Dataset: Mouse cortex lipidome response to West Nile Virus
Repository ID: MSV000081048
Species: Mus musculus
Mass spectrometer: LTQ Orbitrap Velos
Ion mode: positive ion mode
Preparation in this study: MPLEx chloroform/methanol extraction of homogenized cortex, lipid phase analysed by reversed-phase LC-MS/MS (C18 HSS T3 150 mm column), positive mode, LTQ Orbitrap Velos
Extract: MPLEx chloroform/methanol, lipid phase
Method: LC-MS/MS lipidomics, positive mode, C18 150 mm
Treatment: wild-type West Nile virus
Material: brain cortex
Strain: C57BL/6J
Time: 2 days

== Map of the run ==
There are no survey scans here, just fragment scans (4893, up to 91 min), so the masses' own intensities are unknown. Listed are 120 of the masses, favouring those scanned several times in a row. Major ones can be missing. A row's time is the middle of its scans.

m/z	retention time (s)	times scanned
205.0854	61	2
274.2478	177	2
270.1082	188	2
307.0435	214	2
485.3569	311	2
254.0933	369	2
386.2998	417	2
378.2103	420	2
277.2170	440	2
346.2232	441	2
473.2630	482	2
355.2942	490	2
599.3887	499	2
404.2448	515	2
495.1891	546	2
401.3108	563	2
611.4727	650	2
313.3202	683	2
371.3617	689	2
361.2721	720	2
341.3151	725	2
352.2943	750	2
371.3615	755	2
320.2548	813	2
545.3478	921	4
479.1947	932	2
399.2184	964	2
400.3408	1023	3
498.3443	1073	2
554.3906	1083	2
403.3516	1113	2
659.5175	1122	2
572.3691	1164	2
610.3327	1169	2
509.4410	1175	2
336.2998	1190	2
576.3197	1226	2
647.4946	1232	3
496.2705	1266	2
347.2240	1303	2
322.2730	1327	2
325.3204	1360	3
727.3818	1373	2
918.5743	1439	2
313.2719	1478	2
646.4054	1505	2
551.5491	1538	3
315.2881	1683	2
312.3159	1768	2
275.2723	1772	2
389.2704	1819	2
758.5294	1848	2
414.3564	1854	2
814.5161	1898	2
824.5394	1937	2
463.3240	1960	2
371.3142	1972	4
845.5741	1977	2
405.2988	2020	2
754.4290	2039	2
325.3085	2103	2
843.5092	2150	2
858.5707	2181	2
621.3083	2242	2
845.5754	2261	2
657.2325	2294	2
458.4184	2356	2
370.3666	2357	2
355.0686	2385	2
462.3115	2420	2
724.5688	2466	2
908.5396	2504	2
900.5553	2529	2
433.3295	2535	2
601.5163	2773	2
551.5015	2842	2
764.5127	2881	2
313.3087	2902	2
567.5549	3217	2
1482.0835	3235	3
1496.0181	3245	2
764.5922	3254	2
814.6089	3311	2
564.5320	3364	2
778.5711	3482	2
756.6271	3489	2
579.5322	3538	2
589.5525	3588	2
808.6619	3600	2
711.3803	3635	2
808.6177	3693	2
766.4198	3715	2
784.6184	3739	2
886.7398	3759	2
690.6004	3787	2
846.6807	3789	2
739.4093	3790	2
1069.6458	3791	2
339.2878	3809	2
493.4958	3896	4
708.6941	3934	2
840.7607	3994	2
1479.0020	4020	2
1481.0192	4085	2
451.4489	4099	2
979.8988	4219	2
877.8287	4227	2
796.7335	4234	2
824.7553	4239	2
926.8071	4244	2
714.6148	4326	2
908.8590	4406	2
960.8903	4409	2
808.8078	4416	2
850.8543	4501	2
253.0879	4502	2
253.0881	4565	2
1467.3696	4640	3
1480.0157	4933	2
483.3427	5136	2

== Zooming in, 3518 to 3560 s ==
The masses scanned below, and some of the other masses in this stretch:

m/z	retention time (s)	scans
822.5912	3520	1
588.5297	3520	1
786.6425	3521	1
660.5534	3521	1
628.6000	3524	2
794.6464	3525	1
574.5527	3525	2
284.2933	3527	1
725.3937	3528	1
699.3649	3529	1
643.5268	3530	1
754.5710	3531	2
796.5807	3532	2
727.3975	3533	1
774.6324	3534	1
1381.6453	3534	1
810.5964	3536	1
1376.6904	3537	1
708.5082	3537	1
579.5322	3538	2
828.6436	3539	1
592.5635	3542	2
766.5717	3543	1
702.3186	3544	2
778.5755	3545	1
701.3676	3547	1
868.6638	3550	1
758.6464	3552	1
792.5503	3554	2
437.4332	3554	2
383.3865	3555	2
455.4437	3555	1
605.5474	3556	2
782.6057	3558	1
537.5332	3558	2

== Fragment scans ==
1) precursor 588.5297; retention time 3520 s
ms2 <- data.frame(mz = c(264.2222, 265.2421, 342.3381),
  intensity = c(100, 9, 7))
Ion formula probably C36H71NNaO3+. Another ion of the same compound would help confirm this.

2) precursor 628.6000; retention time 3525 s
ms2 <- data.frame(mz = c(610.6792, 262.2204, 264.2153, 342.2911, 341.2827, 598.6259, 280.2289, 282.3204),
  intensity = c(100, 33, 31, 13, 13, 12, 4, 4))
Composition C42H78NO2+; not identified further. This scan alone may not settle the call. Much of the strong signal is not assigned to this ion.

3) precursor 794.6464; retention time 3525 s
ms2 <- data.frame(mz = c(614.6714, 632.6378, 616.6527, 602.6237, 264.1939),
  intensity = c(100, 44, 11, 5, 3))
Composition C47H88NO8+; not identified further. This scan alone may not settle the call.
Annotated peaks: 602.6237: C41H80NO+

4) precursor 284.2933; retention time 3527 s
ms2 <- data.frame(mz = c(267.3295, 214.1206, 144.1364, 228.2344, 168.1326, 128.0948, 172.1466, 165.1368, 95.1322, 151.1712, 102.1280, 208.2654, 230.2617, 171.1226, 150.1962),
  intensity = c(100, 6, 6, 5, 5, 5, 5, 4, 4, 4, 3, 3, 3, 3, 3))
Ion formula probably C18H38NO+.

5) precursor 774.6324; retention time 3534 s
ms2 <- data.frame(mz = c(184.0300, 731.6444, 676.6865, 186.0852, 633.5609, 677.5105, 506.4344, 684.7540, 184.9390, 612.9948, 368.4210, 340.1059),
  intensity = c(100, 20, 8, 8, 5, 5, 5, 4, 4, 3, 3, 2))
A weak lead: PC O-36:1, C44H88NO7P, [M+H]+. This scan alone may not settle the call.
Annotated peaks: 506.4344: C28H61NO4P+

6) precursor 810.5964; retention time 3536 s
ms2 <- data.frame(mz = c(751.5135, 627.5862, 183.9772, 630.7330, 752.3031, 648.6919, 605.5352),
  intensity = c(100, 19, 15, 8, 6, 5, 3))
Ion formula probably C46H85NO8P+.

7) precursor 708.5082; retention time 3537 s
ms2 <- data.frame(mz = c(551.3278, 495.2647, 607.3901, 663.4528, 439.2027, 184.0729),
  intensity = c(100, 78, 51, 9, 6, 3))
Candidate ion formulas, none certain: C44H71NO4P+, score 0.12.

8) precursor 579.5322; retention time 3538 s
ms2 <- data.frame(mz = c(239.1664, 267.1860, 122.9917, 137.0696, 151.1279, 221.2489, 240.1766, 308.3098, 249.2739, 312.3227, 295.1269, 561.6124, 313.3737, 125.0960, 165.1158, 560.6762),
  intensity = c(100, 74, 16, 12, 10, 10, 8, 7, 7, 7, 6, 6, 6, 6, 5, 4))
Composition C37H71O4+; not identified further. This scan alone may not settle the call.

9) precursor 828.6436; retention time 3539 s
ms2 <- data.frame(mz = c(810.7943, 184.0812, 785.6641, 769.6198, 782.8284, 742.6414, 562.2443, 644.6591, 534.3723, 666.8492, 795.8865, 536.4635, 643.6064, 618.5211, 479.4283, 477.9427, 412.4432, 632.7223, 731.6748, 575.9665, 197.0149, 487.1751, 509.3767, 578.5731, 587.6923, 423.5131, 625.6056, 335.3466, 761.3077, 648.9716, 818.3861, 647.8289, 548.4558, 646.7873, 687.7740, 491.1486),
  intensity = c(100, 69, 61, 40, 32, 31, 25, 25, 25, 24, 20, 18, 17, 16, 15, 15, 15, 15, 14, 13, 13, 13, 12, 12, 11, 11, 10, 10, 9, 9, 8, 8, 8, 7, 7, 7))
Ion formula probably C47H91NO8P+. This scan alone may not settle the call.

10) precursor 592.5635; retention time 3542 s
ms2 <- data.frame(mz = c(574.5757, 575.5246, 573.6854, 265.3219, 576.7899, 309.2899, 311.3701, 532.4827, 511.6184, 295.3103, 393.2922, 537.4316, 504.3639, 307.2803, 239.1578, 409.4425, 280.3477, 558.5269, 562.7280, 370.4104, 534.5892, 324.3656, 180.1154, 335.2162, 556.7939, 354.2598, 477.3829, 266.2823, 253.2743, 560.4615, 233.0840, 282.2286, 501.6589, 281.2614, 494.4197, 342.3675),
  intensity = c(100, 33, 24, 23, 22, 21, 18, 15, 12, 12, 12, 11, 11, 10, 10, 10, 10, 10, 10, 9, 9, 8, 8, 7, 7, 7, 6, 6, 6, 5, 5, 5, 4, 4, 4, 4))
Composition C38H74NO3+; not identified further. This scan alone may not settle the call.

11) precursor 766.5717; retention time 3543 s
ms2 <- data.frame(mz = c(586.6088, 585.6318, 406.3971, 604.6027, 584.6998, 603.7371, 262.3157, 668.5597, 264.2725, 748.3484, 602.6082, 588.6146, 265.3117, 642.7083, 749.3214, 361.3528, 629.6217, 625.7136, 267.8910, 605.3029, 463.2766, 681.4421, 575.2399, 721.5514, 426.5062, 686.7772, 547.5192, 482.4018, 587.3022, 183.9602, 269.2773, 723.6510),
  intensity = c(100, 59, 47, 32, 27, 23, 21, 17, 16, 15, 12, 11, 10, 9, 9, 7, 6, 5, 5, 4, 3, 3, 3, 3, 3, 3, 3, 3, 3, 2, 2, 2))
Ion formula probably C44H81NO7P+.

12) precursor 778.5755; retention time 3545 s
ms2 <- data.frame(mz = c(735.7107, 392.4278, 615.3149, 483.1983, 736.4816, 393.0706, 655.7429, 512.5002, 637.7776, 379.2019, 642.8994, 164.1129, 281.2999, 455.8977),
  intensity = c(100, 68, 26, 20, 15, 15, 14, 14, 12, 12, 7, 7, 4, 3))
Ion formula probably C45H81NO7P+. This scan alone may not settle the call.

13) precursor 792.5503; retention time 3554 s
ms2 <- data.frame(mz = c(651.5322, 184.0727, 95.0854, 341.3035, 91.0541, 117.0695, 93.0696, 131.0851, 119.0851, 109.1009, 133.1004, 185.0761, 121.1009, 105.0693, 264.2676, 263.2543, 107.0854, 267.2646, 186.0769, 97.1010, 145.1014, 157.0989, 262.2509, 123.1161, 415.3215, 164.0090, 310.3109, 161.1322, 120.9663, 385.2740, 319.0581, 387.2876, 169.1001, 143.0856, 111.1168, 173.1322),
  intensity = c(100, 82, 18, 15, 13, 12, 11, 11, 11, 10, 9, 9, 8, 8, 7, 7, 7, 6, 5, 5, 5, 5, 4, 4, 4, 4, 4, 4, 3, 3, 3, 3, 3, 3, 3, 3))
Composition C45H79NO8P+; not identified further. Class: Glycerophospholipids.
Annotated peaks: 415.3215: C27H43O3+; 341.3035: C21H41O3+; 264.2676: C18H34N+; 184.0727: C5H15NO4P+; 145.1014: C11H13+; 133.1004: C10H13+; 131.0851: C10H11+; 123.1161: C9H15+; 121.1009: C9H13+; 119.0851: C9H11+; 117.0695: C9H9+; 109.1009: C8H13+; 107.0854: C8H11+; 105.0693: C8H9+; 97.1010: C7H13+; 95.0854: C7H11+; 93.0696: C7H9+; 91.0541: C7H7+

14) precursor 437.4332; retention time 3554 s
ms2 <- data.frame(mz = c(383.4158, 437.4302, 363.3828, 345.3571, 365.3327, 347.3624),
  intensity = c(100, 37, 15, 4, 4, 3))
Ion formula probably C29H57O2+. Another ion of the same compound would help confirm this. Much of the strong signal is not assigned to this ion.

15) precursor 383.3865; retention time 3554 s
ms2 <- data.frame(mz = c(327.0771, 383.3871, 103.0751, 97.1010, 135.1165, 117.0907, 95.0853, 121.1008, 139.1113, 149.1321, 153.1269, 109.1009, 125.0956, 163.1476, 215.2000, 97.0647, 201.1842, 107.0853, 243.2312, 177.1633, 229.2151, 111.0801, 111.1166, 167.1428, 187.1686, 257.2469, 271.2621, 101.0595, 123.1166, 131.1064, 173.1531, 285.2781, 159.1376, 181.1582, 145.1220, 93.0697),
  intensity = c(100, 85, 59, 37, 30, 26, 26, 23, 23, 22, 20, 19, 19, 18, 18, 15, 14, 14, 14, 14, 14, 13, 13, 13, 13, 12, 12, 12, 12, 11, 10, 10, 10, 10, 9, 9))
Likely formula C25H50O2 ([M+H]+, ion C25H51O2+).
Annotated peaks: 383.3871: C25H51O2+ (precursor); 285.2781: C18H37O2+; 271.2621: C17H35O2+; 257.2469: C16H33O2+; 243.2312: C15H31O2+; 229.2151: C14H29O2+; 215.2000: C13H27O2+; 201.1842: C12H25O2+; 187.1686: C11H23O2+; 181.1582: C12H21O+; 177.1633: C13H21+; 173.1531: C10H21O2+; 167.1428: C11H19O+; 163.1476: C12H19+; 159.1376: C9H19O2+; 153.1269: C10H17O+; 149.1321: C11H17+; 145.1220: C8H17O2+; 139.1113: C9H15O+; 135.1165: C10H15+; 131.1064: C7H15O2+; 125.0956: C8H13O+; 123.1166: C9H15+; 121.1008: C9H13+; 117.0907: C6H13O2+; 111.1166: C8H15+; 111.0801: C7H11O+; 109.1009: C8H13+; 107.0853: C8H11+; 103.0751: C5H11O2+; 101.0595: C5H9O2+; 97.1010: C7H13+; 97.0647: C6H9O+; 95.0853: C7H11+; 93.0697: C7H9+
Chance of each structure for C25H50O2 [M+H]+: Methyl tetracosanoate, CCCCCCCCCCCCCCCCCCCCCCCC(=O)OC 0.38; something else 0.62

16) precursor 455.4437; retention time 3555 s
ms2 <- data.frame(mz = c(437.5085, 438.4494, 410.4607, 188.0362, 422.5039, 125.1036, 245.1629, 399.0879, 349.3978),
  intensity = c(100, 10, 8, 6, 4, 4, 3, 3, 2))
Ion formula probably C29H59O3+. This scan alone may not settle the call.

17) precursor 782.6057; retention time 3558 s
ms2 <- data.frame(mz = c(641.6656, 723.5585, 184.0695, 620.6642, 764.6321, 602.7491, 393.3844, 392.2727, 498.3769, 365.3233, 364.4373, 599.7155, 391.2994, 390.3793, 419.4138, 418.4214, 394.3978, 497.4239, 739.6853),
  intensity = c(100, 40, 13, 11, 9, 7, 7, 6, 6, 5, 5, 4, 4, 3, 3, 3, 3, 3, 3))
Ion formula probably C45H85NO7P+. This scan alone may not settle the call.

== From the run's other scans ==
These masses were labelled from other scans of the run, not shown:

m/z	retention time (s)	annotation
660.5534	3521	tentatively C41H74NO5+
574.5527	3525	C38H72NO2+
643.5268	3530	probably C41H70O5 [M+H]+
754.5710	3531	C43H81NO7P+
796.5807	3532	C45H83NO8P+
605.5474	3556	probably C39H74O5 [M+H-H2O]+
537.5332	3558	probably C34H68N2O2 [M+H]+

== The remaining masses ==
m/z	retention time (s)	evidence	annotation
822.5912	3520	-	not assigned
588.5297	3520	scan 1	tentatively C36H71NNaO3+
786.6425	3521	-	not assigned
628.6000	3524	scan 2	probably C42H78NO2+ (the spectrum may be mixed)
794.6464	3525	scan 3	probably C47H88NO8+
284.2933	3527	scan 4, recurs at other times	tentatively C18H38NO+ (perhaps background, or a peak's tail)
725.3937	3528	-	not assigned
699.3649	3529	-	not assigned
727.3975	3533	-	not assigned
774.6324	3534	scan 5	tentatively PC O-36:1, C44H88NO7P [M+H]+
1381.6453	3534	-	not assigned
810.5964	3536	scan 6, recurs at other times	tentatively C46H85NO8P+ (perhaps background, or a peak's tail)
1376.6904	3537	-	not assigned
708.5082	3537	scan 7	not assigned
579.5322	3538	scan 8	probably C37H71O4+
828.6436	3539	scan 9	tentatively C47H91NO8P+
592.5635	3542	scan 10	probably C38H74NO3+
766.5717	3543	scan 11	tentatively C44H81NO7P+
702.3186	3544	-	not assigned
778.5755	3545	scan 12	tentatively C45H81NO7P+
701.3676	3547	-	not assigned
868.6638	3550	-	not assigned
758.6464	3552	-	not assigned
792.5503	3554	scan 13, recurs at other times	C45H79NO8P+ (perhaps background, or a peak's tail)
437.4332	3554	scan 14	tentatively C29H57O2+ (the spectrum may be mixed)
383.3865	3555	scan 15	probably C25H50O2 [M+H]+
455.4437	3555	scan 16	tentatively C29H59O3+
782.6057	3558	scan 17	tentatively C45H85NO7P+